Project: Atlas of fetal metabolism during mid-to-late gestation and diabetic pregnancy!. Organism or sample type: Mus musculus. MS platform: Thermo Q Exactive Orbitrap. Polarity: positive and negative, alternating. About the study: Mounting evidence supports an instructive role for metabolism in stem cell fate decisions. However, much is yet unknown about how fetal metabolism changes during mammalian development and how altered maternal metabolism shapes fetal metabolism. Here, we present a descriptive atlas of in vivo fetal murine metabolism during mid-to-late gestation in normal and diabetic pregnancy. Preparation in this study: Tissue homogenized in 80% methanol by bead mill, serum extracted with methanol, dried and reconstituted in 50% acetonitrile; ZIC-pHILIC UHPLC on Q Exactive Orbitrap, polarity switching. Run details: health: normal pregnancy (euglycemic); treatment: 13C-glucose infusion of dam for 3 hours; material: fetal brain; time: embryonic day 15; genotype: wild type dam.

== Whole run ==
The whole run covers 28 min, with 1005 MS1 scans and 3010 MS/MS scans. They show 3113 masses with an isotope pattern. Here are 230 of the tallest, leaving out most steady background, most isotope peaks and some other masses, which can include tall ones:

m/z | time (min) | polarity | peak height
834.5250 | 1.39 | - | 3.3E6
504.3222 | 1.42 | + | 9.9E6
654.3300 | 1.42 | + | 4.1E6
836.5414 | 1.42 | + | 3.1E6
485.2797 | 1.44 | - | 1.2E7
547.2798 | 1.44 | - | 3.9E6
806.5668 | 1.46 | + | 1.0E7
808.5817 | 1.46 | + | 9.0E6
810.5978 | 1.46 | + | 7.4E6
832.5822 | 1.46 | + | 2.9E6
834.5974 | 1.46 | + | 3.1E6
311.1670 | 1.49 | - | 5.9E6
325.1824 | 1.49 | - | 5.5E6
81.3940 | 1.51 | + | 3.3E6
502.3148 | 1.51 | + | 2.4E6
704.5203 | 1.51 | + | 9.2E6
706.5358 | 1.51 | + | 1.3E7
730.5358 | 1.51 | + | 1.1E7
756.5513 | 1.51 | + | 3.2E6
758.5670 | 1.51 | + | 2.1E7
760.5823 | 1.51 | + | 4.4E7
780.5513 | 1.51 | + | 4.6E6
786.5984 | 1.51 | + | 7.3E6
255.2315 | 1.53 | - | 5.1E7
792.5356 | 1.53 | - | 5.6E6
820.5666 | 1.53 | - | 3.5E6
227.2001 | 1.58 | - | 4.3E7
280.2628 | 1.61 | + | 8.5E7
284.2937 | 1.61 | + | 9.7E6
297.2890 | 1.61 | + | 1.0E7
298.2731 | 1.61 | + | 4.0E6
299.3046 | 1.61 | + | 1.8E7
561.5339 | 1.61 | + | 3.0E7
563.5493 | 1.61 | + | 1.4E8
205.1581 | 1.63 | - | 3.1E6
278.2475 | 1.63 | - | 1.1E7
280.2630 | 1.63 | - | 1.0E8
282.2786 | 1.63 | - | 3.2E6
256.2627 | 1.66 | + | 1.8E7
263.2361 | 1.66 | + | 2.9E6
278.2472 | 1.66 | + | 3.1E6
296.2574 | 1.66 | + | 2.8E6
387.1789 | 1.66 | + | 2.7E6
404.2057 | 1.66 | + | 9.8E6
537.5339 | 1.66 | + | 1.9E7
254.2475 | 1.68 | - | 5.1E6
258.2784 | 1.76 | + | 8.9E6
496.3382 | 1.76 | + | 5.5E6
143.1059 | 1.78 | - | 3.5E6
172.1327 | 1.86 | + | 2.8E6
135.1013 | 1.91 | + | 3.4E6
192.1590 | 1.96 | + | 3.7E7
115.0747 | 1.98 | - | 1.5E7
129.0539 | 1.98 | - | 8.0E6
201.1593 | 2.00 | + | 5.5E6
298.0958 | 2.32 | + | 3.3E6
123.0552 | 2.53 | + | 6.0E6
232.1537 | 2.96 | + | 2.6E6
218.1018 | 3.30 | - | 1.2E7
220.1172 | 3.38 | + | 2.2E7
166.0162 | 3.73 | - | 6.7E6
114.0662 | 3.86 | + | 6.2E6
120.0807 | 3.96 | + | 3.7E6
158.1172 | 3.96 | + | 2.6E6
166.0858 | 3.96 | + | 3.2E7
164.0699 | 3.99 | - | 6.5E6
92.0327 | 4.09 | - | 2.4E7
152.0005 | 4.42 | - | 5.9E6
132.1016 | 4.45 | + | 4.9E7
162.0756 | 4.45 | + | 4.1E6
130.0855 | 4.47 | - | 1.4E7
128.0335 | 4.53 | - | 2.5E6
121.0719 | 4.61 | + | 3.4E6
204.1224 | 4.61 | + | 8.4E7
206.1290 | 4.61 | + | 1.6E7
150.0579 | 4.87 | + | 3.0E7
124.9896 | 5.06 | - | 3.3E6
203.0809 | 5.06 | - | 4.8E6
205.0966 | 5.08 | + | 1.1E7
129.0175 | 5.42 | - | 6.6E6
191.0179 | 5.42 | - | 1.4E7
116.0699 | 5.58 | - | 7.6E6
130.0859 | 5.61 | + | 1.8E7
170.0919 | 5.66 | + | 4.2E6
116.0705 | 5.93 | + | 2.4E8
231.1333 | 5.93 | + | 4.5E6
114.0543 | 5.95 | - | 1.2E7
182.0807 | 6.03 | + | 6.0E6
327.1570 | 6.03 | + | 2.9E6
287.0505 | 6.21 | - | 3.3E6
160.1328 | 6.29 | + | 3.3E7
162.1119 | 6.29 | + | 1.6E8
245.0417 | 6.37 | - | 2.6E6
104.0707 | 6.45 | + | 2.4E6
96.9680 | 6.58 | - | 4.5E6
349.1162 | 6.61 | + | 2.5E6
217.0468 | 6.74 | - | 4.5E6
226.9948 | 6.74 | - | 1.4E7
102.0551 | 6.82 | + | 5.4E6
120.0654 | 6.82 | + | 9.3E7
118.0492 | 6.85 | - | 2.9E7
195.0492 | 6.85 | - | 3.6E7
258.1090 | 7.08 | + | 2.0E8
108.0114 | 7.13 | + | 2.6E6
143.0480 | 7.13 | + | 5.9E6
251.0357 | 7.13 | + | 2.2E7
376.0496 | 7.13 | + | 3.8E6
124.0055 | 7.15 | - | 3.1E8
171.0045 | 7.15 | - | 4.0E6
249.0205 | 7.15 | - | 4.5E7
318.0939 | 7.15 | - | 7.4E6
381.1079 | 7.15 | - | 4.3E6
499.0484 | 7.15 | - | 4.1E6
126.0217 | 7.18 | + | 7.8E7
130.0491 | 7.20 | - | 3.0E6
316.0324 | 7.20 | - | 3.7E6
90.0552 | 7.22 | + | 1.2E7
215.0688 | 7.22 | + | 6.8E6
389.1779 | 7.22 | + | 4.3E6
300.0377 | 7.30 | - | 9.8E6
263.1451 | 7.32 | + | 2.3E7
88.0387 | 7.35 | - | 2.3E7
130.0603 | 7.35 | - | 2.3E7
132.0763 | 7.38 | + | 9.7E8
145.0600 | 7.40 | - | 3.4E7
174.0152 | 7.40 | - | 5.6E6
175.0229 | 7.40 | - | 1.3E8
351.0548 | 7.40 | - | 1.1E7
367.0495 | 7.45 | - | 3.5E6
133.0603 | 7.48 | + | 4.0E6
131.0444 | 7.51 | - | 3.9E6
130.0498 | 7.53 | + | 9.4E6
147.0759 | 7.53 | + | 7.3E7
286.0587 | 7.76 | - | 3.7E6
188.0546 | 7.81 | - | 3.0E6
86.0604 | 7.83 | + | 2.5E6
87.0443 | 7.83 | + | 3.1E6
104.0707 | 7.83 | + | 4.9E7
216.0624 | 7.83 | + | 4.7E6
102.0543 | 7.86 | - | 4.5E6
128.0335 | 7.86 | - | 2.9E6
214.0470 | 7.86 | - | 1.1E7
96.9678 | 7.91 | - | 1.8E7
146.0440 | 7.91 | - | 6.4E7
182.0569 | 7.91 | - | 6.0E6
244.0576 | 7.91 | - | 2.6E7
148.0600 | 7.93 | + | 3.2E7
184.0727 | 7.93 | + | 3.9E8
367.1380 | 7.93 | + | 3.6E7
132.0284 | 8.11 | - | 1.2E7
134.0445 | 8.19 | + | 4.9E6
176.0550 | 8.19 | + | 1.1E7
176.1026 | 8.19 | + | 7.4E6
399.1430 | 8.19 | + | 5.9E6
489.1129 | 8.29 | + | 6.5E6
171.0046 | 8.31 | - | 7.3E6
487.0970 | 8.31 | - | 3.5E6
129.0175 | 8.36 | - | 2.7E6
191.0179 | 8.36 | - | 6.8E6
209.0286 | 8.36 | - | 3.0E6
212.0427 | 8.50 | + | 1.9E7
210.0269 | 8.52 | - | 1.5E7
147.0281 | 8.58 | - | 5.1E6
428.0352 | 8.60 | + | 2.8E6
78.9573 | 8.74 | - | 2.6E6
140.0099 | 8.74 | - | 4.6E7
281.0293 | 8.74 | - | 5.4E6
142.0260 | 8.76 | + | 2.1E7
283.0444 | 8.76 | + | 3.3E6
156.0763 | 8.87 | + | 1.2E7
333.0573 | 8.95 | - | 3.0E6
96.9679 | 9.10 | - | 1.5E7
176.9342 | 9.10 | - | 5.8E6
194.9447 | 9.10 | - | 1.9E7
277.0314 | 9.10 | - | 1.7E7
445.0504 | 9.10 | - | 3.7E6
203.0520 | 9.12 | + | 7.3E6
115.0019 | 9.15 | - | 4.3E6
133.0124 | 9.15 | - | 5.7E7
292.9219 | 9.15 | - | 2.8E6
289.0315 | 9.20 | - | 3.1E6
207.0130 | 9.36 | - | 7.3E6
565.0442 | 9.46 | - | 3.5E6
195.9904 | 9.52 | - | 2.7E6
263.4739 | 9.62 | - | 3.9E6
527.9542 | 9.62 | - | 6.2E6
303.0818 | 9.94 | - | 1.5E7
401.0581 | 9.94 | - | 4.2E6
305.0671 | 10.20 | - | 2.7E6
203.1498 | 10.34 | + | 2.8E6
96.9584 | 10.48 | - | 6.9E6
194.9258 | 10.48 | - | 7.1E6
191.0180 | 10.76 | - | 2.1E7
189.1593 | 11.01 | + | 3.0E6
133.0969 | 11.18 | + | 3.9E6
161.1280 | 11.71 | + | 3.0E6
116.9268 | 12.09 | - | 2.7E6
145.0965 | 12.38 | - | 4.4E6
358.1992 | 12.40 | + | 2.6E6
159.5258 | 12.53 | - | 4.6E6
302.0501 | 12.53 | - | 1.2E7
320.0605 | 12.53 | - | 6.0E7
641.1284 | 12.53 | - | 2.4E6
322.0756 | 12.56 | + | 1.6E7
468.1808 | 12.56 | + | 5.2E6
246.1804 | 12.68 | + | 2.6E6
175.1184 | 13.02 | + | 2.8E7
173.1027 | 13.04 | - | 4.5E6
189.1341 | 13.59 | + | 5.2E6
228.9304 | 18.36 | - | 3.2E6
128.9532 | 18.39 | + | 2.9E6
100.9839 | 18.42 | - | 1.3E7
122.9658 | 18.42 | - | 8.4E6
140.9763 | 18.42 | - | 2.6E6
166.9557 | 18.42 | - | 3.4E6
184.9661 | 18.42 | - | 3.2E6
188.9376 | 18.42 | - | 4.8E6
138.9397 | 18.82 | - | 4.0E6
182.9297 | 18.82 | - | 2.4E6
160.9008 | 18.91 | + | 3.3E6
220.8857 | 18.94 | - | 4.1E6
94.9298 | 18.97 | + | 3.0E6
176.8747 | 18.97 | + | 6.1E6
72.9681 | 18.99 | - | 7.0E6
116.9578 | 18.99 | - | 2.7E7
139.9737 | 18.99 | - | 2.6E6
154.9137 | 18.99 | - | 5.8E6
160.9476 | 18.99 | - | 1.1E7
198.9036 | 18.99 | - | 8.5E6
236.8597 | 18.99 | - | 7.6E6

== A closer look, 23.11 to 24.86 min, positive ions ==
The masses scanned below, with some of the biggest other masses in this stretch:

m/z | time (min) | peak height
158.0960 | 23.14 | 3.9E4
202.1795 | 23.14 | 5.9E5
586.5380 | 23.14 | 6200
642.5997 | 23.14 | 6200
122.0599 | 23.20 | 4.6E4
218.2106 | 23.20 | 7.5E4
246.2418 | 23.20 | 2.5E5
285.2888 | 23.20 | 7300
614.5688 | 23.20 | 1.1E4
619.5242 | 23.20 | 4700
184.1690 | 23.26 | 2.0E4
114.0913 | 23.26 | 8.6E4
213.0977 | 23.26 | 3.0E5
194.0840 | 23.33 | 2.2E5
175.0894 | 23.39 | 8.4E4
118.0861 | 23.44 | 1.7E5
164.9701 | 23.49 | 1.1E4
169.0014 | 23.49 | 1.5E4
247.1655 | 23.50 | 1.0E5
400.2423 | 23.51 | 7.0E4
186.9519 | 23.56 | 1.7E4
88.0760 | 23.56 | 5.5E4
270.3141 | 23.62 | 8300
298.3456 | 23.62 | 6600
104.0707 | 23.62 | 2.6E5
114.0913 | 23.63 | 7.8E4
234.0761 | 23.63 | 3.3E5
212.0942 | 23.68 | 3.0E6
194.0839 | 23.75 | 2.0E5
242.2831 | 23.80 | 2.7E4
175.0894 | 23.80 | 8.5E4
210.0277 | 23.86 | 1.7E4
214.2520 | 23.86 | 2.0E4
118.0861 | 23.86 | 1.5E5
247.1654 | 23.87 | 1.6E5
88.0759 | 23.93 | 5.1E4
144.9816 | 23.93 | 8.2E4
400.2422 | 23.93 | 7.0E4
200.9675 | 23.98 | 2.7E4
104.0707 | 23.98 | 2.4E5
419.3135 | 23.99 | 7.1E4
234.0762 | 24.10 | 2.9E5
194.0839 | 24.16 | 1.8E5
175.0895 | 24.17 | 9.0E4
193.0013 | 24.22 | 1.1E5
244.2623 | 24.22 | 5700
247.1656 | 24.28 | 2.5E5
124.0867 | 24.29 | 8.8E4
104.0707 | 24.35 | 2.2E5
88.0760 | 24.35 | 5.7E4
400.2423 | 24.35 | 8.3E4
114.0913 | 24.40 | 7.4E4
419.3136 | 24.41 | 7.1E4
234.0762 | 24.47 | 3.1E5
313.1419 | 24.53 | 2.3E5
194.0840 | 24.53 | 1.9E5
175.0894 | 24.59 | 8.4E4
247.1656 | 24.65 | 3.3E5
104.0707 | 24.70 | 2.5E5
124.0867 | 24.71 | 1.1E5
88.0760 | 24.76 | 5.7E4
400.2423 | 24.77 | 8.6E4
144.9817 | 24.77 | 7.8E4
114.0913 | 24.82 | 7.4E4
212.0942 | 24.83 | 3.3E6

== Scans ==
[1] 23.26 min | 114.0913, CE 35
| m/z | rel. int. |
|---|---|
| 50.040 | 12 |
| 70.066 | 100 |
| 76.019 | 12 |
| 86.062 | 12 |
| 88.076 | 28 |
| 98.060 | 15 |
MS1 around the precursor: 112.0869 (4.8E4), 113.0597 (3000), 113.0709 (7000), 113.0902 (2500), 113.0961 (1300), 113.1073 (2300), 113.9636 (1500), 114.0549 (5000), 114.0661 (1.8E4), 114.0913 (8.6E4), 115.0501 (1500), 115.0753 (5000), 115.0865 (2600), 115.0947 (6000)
Fragment formulas: 98.060 C5H8NO+, 88.076 C4H10NO+, 70.066 C4H8N+. Ion formula C6H12NO+; adduct and structure open. (p = 0.99)

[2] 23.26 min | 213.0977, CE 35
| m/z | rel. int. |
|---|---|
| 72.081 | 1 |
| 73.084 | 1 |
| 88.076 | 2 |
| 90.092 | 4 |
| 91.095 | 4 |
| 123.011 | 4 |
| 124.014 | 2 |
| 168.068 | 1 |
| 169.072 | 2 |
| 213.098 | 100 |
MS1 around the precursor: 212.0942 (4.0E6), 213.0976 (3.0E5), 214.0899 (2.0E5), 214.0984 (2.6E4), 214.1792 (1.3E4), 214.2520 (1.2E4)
Ion formula C7H18NO4S+; adduct and structure open. What was isolated is the M+1 isotope of that ion.

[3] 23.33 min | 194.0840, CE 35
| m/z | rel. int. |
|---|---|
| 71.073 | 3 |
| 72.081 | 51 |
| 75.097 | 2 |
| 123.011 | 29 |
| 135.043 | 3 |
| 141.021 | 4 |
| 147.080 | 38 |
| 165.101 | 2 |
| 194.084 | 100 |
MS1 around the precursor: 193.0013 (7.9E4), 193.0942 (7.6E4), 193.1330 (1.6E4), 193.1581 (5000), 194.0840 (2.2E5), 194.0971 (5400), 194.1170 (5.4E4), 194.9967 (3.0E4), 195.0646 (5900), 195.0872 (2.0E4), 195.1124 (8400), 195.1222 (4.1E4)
Ion formula probably C7H16NO3S+. (p = 0.77)

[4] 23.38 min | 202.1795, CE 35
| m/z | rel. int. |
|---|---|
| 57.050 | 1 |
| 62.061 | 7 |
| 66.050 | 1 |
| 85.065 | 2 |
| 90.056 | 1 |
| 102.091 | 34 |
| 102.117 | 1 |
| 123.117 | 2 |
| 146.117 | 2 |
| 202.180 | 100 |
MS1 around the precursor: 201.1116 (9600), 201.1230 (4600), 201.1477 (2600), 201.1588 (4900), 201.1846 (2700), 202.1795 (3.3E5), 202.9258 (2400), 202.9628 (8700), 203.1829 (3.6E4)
[M+H]+ of C11H23NO2, probably 4-Hydroxy-1-(2-hydroxyethyl)-2,2,6,6-tetramethylpiperidine, CC1(C)CC(O)CC(C)(C)N1CCO. (p = 0.78). Likely class: Piperidines.
Chance of each structure for C11H23NO2 [M+H]+:
- 4-Hydroxy-1-(2-hydroxyethyl)-2,2,6,6-tetramethylpiperidine, CC1(C)CC(O)CC(C)(C)N1CCO (0.78)
- 1-(2-hydroxyethyl)-2,2,5,6-tetramethylpiperidin-4-ol, CC1C(O)CC(C)(C)N(CCO)C1C (0.04)
- 1-(2-hydroxyethyl)-2,2,5,5-tetramethylpiperidin-4-ol, CC1(C)CN(CCO)C(C)(C)CC1O (0.04)
- other (0.14)

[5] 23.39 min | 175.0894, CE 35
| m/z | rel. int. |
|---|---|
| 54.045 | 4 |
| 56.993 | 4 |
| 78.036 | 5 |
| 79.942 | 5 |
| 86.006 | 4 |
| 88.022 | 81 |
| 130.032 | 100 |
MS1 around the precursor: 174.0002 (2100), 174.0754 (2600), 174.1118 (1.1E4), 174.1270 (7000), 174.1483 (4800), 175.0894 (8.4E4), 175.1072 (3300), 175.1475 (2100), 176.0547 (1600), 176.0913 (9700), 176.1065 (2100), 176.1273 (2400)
Precursor loses C2H7N to 130.032. Tentatively N,N-dimethylmorpholine-4-carbothioamide, CN(C)C(=S)N1CCOCC1 (C7H14N2OS, [M+H]+). (p = 0.59).
Chance of each structure for C7H14N2OS [M+H]+:
- N,N-dimethylmorpholine-4-carbothioamide, CN(C)C(=S)N1CCOCC1 (0.59)
- other (0.41)

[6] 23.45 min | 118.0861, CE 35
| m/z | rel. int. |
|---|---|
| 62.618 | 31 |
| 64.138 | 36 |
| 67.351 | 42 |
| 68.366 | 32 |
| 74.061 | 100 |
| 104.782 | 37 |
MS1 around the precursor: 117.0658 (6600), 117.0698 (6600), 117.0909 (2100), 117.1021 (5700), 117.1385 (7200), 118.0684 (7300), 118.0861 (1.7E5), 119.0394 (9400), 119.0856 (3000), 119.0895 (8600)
Ion formula C5H12NO2+; adduct and structure open. A better scan would help confirm this. Much of the strong signal is not assigned to this ion.

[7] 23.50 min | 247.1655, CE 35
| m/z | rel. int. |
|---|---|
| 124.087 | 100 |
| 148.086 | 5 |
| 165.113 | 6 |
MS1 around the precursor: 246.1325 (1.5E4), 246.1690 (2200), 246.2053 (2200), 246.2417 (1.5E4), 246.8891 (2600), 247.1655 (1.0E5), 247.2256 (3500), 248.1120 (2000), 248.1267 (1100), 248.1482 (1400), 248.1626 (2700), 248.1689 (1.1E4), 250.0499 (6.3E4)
Ion formula probably C12H19N6+. A better scan would help confirm this. (p = 0.73)

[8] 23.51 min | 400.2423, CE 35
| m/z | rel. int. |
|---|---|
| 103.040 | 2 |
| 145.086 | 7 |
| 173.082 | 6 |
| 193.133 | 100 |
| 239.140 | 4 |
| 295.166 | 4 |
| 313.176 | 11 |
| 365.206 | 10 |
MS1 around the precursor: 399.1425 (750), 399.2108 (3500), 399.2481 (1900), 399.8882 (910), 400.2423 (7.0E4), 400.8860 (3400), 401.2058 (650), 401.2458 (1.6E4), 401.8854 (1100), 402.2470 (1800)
Ranked ion formulas (unconfirmed): C19H34N3O6+, score 0.56. If right, neutral C19H33N3O6, [M+H]+. If C19H34N3O6+: assigned ions: 365.206 C19H29N2O5+, 313.176 C15H25N2O5+, 193.133 C11H17N2O+. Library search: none.

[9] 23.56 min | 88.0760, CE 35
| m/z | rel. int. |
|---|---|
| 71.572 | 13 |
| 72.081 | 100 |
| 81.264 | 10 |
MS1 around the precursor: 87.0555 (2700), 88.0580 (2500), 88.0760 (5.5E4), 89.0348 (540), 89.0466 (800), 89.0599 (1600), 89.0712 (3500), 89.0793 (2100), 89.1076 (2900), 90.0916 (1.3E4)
Ion formula C4H10NO+; adduct and structure open. A better scan would help confirm this.

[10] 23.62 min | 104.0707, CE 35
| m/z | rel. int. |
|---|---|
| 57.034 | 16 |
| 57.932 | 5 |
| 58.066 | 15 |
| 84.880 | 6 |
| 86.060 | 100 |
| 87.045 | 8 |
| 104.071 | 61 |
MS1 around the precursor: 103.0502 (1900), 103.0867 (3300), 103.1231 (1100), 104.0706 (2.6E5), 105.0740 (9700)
Precursor loses H2O to 86.060, CH2O2 to 58.066. Peaks explained: 87.045 C4H7O2+, 86.060 C4H8NO+, 58.066 C3H8N+, 57.034 C3H5O+. Tentatively 3-aminoisobutanoic acid, CC(CN)C(=O)O (C4H9NO2, [M+H]+). (p = 0.62).
Chance of each structure for C4H9NO2 [M+H]+:
- 3-aminoisobutanoic acid, CC(CN)C(=O)O (0.62)
- other (0.38)

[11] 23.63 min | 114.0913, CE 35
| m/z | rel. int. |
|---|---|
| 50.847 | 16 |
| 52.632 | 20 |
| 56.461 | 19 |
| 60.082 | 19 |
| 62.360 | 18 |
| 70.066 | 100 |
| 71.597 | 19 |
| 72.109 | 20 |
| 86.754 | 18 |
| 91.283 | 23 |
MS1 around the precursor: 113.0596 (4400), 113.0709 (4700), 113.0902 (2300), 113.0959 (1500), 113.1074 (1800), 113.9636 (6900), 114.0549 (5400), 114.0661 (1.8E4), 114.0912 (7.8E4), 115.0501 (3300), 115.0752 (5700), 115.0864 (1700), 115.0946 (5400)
Ion formula C6H12NO+; adduct and structure open. A better scan would help confirm this. Much of the strong signal is not assigned to this ion.

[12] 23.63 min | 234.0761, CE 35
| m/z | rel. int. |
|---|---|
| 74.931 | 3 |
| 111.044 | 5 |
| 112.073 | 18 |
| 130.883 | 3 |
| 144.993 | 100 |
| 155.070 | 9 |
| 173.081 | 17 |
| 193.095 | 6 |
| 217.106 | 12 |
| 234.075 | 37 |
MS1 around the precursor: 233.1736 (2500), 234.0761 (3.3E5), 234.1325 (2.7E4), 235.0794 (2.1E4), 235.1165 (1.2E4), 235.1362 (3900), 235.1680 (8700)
Fragments: 144.993 C3H6NaO3S+, 112.073 C4H11NNaO+, 111.044 C6H7O2+. Tentatively C[N+](C)(CCO)CCCS(=O)(=O)[O-] (C7H17NO4S, [M+Na]+). (p = 0.59). Likely class: Organic sulfonic acids and derivatives.
Chance of each structure for C7H17NO4S [M+Na]+:
- C[N+](C)(CCO)CCCS(=O)(=O)[O-] (0.59)
- other (0.41)

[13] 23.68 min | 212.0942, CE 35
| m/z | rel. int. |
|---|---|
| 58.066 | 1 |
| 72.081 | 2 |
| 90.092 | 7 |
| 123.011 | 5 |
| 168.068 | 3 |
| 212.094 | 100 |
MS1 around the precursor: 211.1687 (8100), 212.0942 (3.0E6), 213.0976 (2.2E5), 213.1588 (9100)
Ion formula C7H18NO4S+; adduct and structure open. (p = 1.00)

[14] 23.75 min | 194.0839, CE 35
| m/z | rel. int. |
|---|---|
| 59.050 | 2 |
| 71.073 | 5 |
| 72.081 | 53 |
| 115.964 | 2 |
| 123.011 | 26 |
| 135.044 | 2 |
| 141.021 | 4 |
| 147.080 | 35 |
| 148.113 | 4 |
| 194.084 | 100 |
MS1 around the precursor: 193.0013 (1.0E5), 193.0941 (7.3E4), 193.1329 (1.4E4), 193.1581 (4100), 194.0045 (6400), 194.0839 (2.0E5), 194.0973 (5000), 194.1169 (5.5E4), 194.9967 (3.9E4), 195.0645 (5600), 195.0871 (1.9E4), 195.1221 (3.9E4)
Ion formula probably C7H16NO3S+. (p = 0.77)

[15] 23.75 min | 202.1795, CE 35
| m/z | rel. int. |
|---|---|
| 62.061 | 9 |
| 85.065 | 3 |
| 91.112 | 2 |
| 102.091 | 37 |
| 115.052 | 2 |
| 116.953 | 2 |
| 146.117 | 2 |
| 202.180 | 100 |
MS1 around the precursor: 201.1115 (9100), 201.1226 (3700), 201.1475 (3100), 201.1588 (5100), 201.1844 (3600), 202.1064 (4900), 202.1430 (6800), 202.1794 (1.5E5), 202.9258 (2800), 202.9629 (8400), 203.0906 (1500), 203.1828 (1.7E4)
Assigned ions: 102.091 C5H12NO+, 62.061 C2H8NO+. [M+H]+ of C11H23NO2, probably 4-Hydroxy-1-(2-hydroxyethyl)-2,2,6,6-tetramethylpiperidine, CC1(C)CC(O)CC(C)(C)N1CCO. (p = 0.78).
Chance of each structure for C11H23NO2 [M+H]+:
- 4-Hydroxy-1-(2-hydroxyethyl)-2,2,6,6-tetramethylpiperidine, CC1(C)CC(O)CC(C)(C)N1CCO (0.78)
- 1-(2-hydroxyethyl)-2,2,5,6-tetramethylpiperidin-4-ol, CC1C(O)CC(C)(C)N(CCO)C1C (0.04)
- 1-(2-hydroxyethyl)-2,2,5,5-tetramethylpiperidin-4-ol, CC1(C)CN(CCO)C(C)(C)CC1O (0.04)
- other (0.14)

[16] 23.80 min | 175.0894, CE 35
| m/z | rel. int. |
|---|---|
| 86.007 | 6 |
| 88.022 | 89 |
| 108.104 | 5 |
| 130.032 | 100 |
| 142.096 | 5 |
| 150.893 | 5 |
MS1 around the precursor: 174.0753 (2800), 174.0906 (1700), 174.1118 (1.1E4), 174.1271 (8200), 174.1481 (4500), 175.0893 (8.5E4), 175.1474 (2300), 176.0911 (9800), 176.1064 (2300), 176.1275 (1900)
Precursor loses C2H7N to 130.032. Tentatively N,N-dimethylmorpholine-4-carbothioamide, CN(C)C(=S)N1CCOCC1 (C7H14N2OS, [M+H]+). (p = 0.59).
Chance of each structure for C7H14N2OS [M+H]+:
- N,N-dimethylmorpholine-4-carbothioamide, CN(C)C(=S)N1CCOCC1 (0.59)
- other (0.41)

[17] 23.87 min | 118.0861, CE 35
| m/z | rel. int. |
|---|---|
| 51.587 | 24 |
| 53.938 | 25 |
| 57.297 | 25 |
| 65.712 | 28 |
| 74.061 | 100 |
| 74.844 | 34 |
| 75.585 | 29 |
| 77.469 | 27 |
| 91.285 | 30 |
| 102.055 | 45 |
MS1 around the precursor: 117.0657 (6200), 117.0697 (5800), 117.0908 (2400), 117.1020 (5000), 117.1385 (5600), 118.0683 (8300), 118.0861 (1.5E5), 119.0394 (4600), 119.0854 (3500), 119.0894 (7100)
Ion formula C5H12NO2+; adduct and structure open. Much of the strong signal is not assigned to this ion.

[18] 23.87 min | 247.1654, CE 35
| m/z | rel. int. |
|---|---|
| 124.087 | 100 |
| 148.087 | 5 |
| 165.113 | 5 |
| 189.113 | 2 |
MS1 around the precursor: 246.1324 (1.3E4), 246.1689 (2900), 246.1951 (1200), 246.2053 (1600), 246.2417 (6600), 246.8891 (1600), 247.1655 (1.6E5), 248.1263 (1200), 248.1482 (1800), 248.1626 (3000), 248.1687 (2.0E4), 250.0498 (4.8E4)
Ion formula probably C12H19N6+. (p = 0.74)

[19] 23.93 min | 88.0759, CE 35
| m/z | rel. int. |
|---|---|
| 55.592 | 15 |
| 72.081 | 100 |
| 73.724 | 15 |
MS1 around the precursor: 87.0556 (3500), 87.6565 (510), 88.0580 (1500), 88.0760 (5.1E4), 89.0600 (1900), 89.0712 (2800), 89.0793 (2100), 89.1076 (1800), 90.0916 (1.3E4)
Ion formula probably C4H10NO+. A better scan would help confirm this.

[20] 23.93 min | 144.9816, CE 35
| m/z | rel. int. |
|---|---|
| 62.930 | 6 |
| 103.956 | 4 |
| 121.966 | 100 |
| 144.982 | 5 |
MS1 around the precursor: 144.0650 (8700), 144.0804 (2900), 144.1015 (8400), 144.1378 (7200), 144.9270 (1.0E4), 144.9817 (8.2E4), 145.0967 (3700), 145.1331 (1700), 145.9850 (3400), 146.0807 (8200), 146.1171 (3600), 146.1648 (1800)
Reads as inorganic or metal-containing ion. (p = 0.80)

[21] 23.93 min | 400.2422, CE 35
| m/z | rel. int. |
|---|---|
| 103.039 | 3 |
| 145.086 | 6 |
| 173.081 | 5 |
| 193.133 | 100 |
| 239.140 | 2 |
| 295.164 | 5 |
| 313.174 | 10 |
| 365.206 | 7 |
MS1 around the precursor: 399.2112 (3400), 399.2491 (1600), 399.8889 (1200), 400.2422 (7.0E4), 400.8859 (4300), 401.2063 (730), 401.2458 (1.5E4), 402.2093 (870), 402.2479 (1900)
Ranked ion formulas (unconfirmed): C19H34N3O6+, score 0.46. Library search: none.

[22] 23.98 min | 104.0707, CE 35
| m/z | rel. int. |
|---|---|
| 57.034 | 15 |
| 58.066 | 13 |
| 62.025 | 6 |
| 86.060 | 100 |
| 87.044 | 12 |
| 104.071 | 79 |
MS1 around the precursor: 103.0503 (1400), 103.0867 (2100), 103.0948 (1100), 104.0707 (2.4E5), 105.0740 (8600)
Precursor loses NH3 to 87.044, H2O to 86.060, CH2O2 to 58.066. Assigned ions: 87.044 C4H7O2+, 86.060 C4H8NO+, 62.025 CH4NO2+, 58.066 C3H8N+, 57.034 C3H5O+. Tentatively 3-aminoisobutanoic acid, CC(CN)C(=O)O (C4H9NO2, [M+H]+). (p = 0.62).
Chance of each structure for C4H9NO2 [M+H]+:
- 3-aminoisobutanoic acid, CC(CN)C(=O)O (0.62)
- other (0.38)

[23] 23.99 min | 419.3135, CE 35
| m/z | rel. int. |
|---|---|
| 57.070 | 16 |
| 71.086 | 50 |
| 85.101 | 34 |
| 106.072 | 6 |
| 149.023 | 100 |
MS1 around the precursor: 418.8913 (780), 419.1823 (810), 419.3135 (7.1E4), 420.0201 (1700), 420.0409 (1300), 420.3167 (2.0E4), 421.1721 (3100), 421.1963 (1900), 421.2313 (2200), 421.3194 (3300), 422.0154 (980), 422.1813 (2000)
Low-mass fragments fit 85.101 C6H13+, 71.086 C5H11+, 57.070 C4H9+. Ranked ion formulas (unconfirmed): C26H43O4+, score 0.85. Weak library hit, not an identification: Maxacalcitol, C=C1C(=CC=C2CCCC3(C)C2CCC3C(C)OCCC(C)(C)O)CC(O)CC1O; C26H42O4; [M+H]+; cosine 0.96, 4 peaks.

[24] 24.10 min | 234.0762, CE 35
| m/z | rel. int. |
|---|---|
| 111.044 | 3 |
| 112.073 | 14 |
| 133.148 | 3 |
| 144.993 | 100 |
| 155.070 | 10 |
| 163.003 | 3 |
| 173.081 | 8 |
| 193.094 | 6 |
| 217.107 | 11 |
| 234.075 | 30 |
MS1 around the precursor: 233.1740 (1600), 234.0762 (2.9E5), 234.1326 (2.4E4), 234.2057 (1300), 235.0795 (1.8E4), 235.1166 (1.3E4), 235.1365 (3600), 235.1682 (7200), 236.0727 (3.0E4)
Tentatively C[N+](C)(CCO)CCCS(=O)(=O)[O-] (C7H17NO4S, [M+Na]+). (p = 0.59). Likely class: Organic sulfonic acids and derivatives.
Chance of each structure for C7H17NO4S [M+Na]+:
- C[N+](C)(CCO)CCCS(=O)(=O)[O-] (0.59)
- other (0.41)

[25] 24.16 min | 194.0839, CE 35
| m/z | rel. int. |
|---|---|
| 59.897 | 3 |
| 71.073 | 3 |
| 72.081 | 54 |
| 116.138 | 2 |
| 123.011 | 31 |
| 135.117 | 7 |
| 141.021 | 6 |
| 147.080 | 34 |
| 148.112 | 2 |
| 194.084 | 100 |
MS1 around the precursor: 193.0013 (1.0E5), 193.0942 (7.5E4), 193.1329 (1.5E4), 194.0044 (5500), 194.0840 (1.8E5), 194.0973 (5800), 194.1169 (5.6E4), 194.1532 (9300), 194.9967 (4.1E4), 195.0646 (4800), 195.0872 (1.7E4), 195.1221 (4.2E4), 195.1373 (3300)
C7H16NO3S+; most likely C7H17NO4S as [M+H-H2O]+. No structure assigned. A better scan would help confirm this. (p = 0.71).
Chance of each structure for C7H17NO4S [M+H-H2O]+:
- 3-[2-hydroxypropyl(methyl)amino]propane-1-sulfonic acid, CC(O)CN(C)CCCS(=O)(=O)O (0.32)
- other (0.68)

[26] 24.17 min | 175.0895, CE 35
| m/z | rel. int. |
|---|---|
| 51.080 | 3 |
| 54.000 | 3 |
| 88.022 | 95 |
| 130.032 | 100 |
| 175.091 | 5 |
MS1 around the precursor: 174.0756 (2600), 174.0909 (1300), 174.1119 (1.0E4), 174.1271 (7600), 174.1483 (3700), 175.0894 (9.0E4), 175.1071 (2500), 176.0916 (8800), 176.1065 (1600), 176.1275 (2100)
Precursor loses C2H7N to 130.032. Fragment formulas: 130.032 C5H8NOS+, 88.022 C3H6NS+. C7H15N2OS+; most likely C7H14N2OS as [M+H]+. No structure assigned. (p = 0.76).
Chance of each structure for C7H14N2OS [M+H]+:
- N,N-dimethylmorpholine-4-carbothioamide, CN(C)C(=S)N1CCOCC1 (0.11)
- other (0.89)

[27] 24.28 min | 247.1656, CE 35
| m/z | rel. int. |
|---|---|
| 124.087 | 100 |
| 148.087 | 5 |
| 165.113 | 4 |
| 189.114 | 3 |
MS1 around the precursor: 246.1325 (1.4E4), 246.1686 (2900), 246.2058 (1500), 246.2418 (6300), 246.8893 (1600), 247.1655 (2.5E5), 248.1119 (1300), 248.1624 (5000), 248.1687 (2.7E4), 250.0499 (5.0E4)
Assigned ions: 148.087 C8H10N3+, 124.087 C6H10N3+. Ion formula probably C12H19N6+. (p = 0.74)

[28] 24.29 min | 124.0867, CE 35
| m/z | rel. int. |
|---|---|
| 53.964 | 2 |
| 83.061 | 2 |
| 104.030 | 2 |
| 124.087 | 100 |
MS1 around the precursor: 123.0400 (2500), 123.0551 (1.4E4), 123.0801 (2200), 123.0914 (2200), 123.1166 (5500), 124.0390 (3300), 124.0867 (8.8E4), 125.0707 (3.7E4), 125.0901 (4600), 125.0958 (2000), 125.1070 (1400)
Ion formula probably C6H10N3+. A better scan would help confirm this.

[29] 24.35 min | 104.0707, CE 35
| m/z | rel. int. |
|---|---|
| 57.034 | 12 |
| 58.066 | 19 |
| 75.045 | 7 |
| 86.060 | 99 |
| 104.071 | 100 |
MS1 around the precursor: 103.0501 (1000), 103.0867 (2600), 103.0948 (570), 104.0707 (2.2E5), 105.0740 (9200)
Precursor loses H2O to 86.060, CH2O2 to 58.066. Tentatively 3-aminoisobutanoic acid, CC(CN)C(=O)O (C4H9NO2, [M+H]+). (p = 0.62).
Chance of each structure for C4H9NO2 [M+H]+:
- 3-aminoisobutanoic acid, CC(CN)C(=O)O (0.62)
- other (0.38)

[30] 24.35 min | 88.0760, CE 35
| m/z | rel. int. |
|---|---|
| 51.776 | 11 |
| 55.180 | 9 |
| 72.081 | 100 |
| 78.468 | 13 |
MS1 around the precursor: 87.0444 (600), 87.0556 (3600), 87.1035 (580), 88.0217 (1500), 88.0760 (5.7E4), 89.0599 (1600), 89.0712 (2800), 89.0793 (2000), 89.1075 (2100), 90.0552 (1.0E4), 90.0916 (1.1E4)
Ion formula probably C4H10NO+. A better scan would help confirm this.

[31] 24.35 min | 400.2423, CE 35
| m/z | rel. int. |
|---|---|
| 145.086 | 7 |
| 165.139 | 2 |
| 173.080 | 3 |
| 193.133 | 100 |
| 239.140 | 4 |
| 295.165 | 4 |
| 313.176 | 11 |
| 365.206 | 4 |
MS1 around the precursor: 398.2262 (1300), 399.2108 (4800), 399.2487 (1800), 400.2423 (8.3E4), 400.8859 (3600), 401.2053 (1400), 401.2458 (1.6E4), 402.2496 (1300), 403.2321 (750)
Ranked ion formulas (unconfirmed): C19H34N3O6+, score 0.56. If right, neutral C19H33N3O6, [M+H]+. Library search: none.

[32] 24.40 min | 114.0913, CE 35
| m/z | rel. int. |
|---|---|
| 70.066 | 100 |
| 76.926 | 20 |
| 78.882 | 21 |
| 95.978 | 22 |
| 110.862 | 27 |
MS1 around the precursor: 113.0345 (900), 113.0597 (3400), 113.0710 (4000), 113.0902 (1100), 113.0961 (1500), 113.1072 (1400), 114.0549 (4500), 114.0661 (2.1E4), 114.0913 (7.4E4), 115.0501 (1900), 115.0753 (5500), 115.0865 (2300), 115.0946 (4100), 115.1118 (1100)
C6H12NO+; most likely C6H11NO as [M+H]+. No structure assigned. (p = 0.72).
Chance of each structure for C6H11NO [M+H]+:
- 2,4,5-trimethyl-2,5-dihydro-1,3-oxazole, CC1=NC(C)OC1C (0.14)
- other (0.86)

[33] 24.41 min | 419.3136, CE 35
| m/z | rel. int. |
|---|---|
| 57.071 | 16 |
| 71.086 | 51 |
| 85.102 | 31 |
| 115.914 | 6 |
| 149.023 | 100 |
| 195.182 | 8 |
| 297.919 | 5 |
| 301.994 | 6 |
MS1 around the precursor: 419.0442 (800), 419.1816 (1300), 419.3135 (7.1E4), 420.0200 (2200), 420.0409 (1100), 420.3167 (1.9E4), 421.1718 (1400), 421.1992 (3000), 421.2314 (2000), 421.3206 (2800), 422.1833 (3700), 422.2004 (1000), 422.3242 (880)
Peaks explained: 149.023 C8H5O3+, 85.102 C6H13+, 71.086 C5H11+, 57.071 C4H9+. C26H43O4+; most likely C26H42O4 as [M+H]+. No structure assigned. (p = 0.98) Likely class: Benzene and substituted derivatives.

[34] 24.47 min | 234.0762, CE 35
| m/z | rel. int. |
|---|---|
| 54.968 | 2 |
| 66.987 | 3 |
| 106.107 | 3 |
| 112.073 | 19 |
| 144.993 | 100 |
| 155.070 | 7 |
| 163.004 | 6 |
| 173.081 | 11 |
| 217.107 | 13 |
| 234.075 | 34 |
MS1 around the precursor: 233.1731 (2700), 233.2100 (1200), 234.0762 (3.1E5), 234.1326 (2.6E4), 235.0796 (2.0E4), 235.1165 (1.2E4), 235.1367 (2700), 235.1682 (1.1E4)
Tentatively C[N+](C)(CCO)CCCS(=O)(=O)[O-] (C7H17NO4S, [M+Na]+). (p = 0.59).
Chance of each structure for C7H17NO4S [M+Na]+:
- C[N+](C)(CCO)CCCS(=O)(=O)[O-] (0.59)
- other (0.41)

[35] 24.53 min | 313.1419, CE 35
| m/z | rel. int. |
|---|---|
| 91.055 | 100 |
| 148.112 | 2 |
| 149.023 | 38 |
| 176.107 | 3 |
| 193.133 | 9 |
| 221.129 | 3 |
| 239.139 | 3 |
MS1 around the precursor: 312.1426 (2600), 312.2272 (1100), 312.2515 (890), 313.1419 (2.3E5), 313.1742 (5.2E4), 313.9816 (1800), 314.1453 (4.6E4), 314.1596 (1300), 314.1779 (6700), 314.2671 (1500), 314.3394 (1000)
Likely Benzyl butyl phthalate, CCCCOC(=O)c1ccccc1C(=O)OCc1ccccc1 or a close isomer (C19H20O4, [M+H]+). (p = 0.86) Likely class: Benzene and substituted derivatives.

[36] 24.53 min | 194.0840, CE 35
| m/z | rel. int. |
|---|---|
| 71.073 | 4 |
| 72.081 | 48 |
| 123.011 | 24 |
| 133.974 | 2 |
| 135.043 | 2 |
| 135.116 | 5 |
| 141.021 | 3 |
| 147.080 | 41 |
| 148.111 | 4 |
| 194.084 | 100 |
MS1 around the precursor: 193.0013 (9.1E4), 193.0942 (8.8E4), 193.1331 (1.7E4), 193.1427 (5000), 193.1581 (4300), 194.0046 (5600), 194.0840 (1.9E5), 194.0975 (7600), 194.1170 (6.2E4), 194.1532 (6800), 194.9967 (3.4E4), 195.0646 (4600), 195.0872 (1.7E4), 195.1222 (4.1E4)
C7H16NO3S+; most likely C7H17NO4S as [M+H-H2O]+. No structure assigned. A better scan would help confirm this. (p = 0.71).
Chance of each structure for C7H17NO4S [M+H-H2O]+:
- 3-[2-hydroxypropyl(methyl)amino]propane-1-sulfonic acid, CC(O)CN(C)CCCS(=O)(=O)O (0.32)
- other (0.68)

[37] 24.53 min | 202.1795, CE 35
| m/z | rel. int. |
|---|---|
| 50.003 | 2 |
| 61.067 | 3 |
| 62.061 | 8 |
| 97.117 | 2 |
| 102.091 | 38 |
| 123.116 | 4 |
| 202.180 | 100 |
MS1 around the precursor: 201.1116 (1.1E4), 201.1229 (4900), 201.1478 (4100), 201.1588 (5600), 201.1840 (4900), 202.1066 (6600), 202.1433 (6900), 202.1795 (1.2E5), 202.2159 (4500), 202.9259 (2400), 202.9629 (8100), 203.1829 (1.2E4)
Assigned product ions: 102.091 C5H12NO+, 62.061 C2H8NO+. [M+H]+ of C11H23NO2, probably 4-Hydroxy-1-(2-hydroxyethyl)-2,2,6,6-tetramethylpiperidine, CC1(C)CC(O)CC(C)(C)N1CCO. (p = 0.77).
Chance of each structure for C11H23NO2 [M+H]+:
- 4-Hydroxy-1-(2-hydroxyethyl)-2,2,6,6-tetramethylpiperidine, CC1(C)CC(O)CC(C)(C)N1CCO (0.77)
- 1-(2-hydroxyethyl)-2,2,5,6-tetramethylpiperidin-4-ol, CC1C(O)CC(C)(C)N(CCO)C1C (0.04)
- 1-(2-hydroxyethyl)-2,2,5,5-tetramethylpiperidin-4-ol, CC1(C)CN(CCO)C(C)(C)CC1O (0.04)
- other (0.15)

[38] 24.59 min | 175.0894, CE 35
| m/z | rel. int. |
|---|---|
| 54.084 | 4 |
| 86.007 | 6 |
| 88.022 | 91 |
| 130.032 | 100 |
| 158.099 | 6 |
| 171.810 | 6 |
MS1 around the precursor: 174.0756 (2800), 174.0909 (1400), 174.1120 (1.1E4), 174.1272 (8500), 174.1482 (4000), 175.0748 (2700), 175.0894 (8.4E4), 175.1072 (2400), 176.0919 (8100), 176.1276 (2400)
Precursor loses C2H7N to 130.032. Tentatively N,N-dimethylmorpholine-4-carbothioamide, CN(C)C(=S)N1CCOCC1 (C7H14N2OS, [M+H]+). (p = 0.59).
Chance of each structure for C7H14N2OS [M+H]+:
- N,N-dimethylmorpholine-4-carbothioamide, CN(C)C(=S)N1CCOCC1 (0.59)
- other (0.41)

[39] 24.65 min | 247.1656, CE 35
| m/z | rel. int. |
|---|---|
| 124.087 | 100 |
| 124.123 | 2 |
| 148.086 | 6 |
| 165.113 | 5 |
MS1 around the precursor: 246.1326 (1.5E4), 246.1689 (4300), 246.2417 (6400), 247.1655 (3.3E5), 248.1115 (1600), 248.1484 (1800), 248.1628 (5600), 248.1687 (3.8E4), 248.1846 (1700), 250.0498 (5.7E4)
Ion formula probably C12H19N6+. (p = 0.74)

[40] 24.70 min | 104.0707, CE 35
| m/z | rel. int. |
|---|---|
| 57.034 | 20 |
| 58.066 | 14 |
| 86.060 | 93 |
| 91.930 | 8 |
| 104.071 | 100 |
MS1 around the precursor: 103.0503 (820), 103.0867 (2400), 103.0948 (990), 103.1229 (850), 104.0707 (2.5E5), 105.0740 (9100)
Precursor loses H2O to 86.060, CH2O2 to 58.066. Peaks explained: 86.060 C4H8NO+, 58.066 C3H8N+, 57.034 C3H5O+. Tentatively 3-aminoisobutanoic acid, CC(CN)C(=O)O (C4H9NO2, [M+H]+). (p = 0.62).
Chance of each structure for C4H9NO2 [M+H]+:
- 3-aminoisobutanoic acid, CC(CN)C(=O)O (0.62)
- other (0.38)

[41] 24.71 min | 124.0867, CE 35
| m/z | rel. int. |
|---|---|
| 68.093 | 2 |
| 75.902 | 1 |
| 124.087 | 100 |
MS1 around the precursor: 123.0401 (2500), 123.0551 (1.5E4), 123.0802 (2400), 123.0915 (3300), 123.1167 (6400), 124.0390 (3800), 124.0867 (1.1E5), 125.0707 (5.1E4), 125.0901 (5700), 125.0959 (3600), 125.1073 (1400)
Ion formula C6H10N3+; adduct and structure open. A better scan would help confirm this.

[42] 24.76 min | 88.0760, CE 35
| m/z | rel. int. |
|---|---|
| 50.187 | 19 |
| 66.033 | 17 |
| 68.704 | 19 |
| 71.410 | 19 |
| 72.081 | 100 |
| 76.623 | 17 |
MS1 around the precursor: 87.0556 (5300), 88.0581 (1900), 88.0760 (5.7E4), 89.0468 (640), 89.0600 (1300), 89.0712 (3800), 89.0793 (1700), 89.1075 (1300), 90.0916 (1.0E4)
Ion formula probably C4H10NO+. A better scan would help confirm this.

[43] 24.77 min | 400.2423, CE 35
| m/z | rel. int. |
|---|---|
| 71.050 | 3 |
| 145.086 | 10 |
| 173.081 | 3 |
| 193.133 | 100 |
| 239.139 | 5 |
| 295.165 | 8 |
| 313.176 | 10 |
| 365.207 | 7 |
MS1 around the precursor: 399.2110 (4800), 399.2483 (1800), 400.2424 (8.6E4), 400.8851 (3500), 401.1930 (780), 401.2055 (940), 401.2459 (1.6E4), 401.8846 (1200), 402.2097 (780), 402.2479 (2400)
Ranked ion formulas (unconfirmed): C19H34N3O6+, score 0.51. If right, neutral C19H33N3O6, [M+H]+. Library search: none.

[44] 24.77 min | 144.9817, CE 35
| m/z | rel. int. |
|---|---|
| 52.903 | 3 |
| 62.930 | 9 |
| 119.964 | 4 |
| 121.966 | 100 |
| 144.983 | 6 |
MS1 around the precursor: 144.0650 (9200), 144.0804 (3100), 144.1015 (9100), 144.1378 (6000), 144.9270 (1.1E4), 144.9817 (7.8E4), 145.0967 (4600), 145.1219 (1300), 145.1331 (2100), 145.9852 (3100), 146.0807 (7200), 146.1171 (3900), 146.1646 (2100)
Reads as inorganic or metal-containing ion. (p = 0.65)

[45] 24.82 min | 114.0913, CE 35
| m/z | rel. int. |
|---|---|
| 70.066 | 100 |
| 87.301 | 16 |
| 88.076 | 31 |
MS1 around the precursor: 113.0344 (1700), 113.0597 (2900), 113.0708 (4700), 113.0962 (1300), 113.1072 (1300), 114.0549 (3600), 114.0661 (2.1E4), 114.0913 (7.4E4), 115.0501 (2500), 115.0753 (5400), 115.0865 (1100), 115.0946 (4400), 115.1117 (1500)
Fragments: 88.076 C4H10NO+, 70.066 C4H8N+. C6H12NO+; most likely C6H11NO as [M+H]+. No structure assigned. (p = 0.86).
Chance of each structure for C6H13NO2 [M+H-H2O]+:
- 4-(2-Hydroxyethyl)morpholine, OCCN1CCOCC1 (0.16)
- other (0.84)

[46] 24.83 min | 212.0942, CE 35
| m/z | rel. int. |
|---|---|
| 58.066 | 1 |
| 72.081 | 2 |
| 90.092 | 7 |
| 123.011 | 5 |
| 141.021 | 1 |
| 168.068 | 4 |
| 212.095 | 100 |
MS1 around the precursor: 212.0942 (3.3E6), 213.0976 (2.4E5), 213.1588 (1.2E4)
Ion formula C7H18NO4S+; adduct and structure open. (p = 1.00) Likely class: Organic sulfonic acids and derivatives.

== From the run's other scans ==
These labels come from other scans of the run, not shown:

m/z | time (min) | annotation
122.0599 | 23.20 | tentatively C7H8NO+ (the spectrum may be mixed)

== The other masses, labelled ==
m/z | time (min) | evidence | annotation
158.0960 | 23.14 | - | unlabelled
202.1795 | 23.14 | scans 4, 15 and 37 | likely 4-Hydroxy-1-(2-hydroxyethyl)-2,2,6,6-tetramethylpiperidine, C11H23NO2 [M+H]+, usually a lab contaminant
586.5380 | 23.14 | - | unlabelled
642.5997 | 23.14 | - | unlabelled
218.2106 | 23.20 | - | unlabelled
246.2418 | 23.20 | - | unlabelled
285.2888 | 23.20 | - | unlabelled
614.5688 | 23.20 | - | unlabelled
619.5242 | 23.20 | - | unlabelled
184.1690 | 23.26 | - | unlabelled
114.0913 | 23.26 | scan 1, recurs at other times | C6H12NO+ (perhaps background, or a peak's tail)
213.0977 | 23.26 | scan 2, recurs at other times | perhaps an isotope peak of C7H18NO4S+ (perhaps background, or a peak's tail)
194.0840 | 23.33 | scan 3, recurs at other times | tentatively C7H16NO3S+ (perhaps background, or a peak's tail)
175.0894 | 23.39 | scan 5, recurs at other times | tentatively N,N-dimethylmorpholine-4-carbothioamide, C7H14N2OS [M+H]+ (perhaps background, or a peak's tail)
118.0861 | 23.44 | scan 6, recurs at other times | probably C5H12NO2+ (the spectrum may be mixed) (perhaps background, or a peak's tail)
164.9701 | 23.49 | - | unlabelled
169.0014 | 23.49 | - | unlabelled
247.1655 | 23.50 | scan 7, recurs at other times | tentatively C12H19N6+ (perhaps background, or a peak's tail)
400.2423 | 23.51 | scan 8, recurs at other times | unlabelled (perhaps background, or a peak's tail)
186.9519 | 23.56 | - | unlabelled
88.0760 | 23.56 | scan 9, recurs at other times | probably C4H10NO+ (perhaps background, or a peak's tail)
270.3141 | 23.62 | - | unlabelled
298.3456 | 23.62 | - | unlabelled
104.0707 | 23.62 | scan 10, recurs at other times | tentatively 3-aminoisobutanoic acid, C4H9NO2 [M+H]+ (perhaps background, or a peak's tail)
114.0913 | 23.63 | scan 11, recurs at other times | probably C6H12NO+ (the spectrum may be mixed) (perhaps background, or a peak's tail)
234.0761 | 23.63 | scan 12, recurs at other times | tentatively C[N+](C)(CCO)CCCS(=O)(=O)[O-], C7H17NO4S [M+Na]+, usually a lab contaminant (perhaps background, or a peak's tail)
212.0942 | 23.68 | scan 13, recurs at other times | C7H18NO4S+ (perhaps background, or a peak's tail)
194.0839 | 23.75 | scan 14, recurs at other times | tentatively C7H16NO3S+ (perhaps background, or a peak's tail)
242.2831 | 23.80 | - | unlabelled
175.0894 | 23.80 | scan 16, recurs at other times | tentatively N,N-dimethylmorpholine-4-carbothioamide, C7H14N2OS [M+H]+ (perhaps background, or a peak's tail)
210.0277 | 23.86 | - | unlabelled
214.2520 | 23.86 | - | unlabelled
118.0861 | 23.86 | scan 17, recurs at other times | probably C5H12NO2+ (the spectrum may be mixed) (perhaps background, or a peak's tail)
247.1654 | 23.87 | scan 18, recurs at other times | tentatively C12H19N6+ (perhaps background, or a peak's tail)
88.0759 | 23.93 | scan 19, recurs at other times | tentatively C4H10NO+ (perhaps background, or a peak's tail)
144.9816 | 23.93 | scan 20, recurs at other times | probably an inorganic or metal-containing ion (perhaps background, or a peak's tail)
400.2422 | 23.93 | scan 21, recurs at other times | unlabelled (perhaps background, or a peak's tail)
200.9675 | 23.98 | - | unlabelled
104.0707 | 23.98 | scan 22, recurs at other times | tentatively 3-aminoisobutanoic acid, C4H9NO2 [M+H]+ (perhaps background, or a peak's tail)
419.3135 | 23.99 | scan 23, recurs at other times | unlabelled (perhaps background, or a peak's tail)
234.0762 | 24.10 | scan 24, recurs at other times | tentatively C[N+](C)(CCO)CCCS(=O)(=O)[O-], C7H17NO4S [M+Na]+, usually a lab contaminant (perhaps background, or a peak's tail)
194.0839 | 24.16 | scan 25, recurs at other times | probably C7H17NO4S [M+H-H2O]+ (perhaps background, or a peak's tail)
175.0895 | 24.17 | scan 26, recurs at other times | probably C7H14N2OS [M+H]+ (perhaps background, or a peak's tail)
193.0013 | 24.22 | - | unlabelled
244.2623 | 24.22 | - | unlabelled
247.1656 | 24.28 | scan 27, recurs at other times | tentatively C12H19N6+ (perhaps background, or a peak's tail)
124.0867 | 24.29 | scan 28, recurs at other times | tentatively C6H10N3+ (perhaps background, or a peak's tail)
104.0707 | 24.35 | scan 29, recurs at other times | tentatively 3-aminoisobutanoic acid, C4H9NO2 [M+H]+ (perhaps background, or a peak's tail)
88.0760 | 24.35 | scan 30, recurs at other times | tentatively C4H10NO+ (perhaps background, or a peak's tail)
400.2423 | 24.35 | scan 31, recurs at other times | unlabelled (perhaps background, or a peak's tail)
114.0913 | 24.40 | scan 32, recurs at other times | probably C6H11NO [M+H]+ (perhaps background, or a peak's tail)
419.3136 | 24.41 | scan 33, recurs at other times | probably C26H42O4 [M+H]+ (perhaps background, or a peak's tail)
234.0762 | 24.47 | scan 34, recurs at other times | tentatively C[N+](C)(CCO)CCCS(=O)(=O)[O-], C7H17NO4S [M+Na]+, usually a lab contaminant (perhaps background, or a peak's tail)
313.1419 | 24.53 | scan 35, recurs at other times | likely Benzyl butyl phthalate or an isomer, C19H20O4 [M+H]+, usually a lab contaminant (perhaps background, or a peak's tail)
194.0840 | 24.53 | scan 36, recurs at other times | probably C7H17NO4S [M+H-H2O]+ (perhaps background, or a peak's tail)
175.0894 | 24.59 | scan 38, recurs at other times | tentatively N,N-dimethylmorpholine-4-carbothioamide, C7H14N2OS [M+H]+ (perhaps background, or a peak's tail)
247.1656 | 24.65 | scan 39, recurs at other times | tentatively C12H19N6+ (perhaps background, or a peak's tail)
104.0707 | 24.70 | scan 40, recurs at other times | tentatively 3-aminoisobutanoic acid, C4H9NO2 [M+H]+ (perhaps background, or a peak's tail)
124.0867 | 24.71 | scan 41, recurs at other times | probably C6H10N3+ (perhaps background, or a peak's tail)
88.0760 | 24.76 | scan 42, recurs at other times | tentatively C4H10NO+ (perhaps background, or a peak's tail)
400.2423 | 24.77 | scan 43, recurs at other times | unlabelled (perhaps background, or a peak's tail)
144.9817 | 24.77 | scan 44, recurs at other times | probably an inorganic or metal-containing ion (perhaps background, or a peak's tail)
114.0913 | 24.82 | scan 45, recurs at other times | probably C6H11NO [M+H]+ (perhaps background, or a peak's tail)
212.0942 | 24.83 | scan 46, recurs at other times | C7H18NO4S+ (perhaps background, or a peak's tail)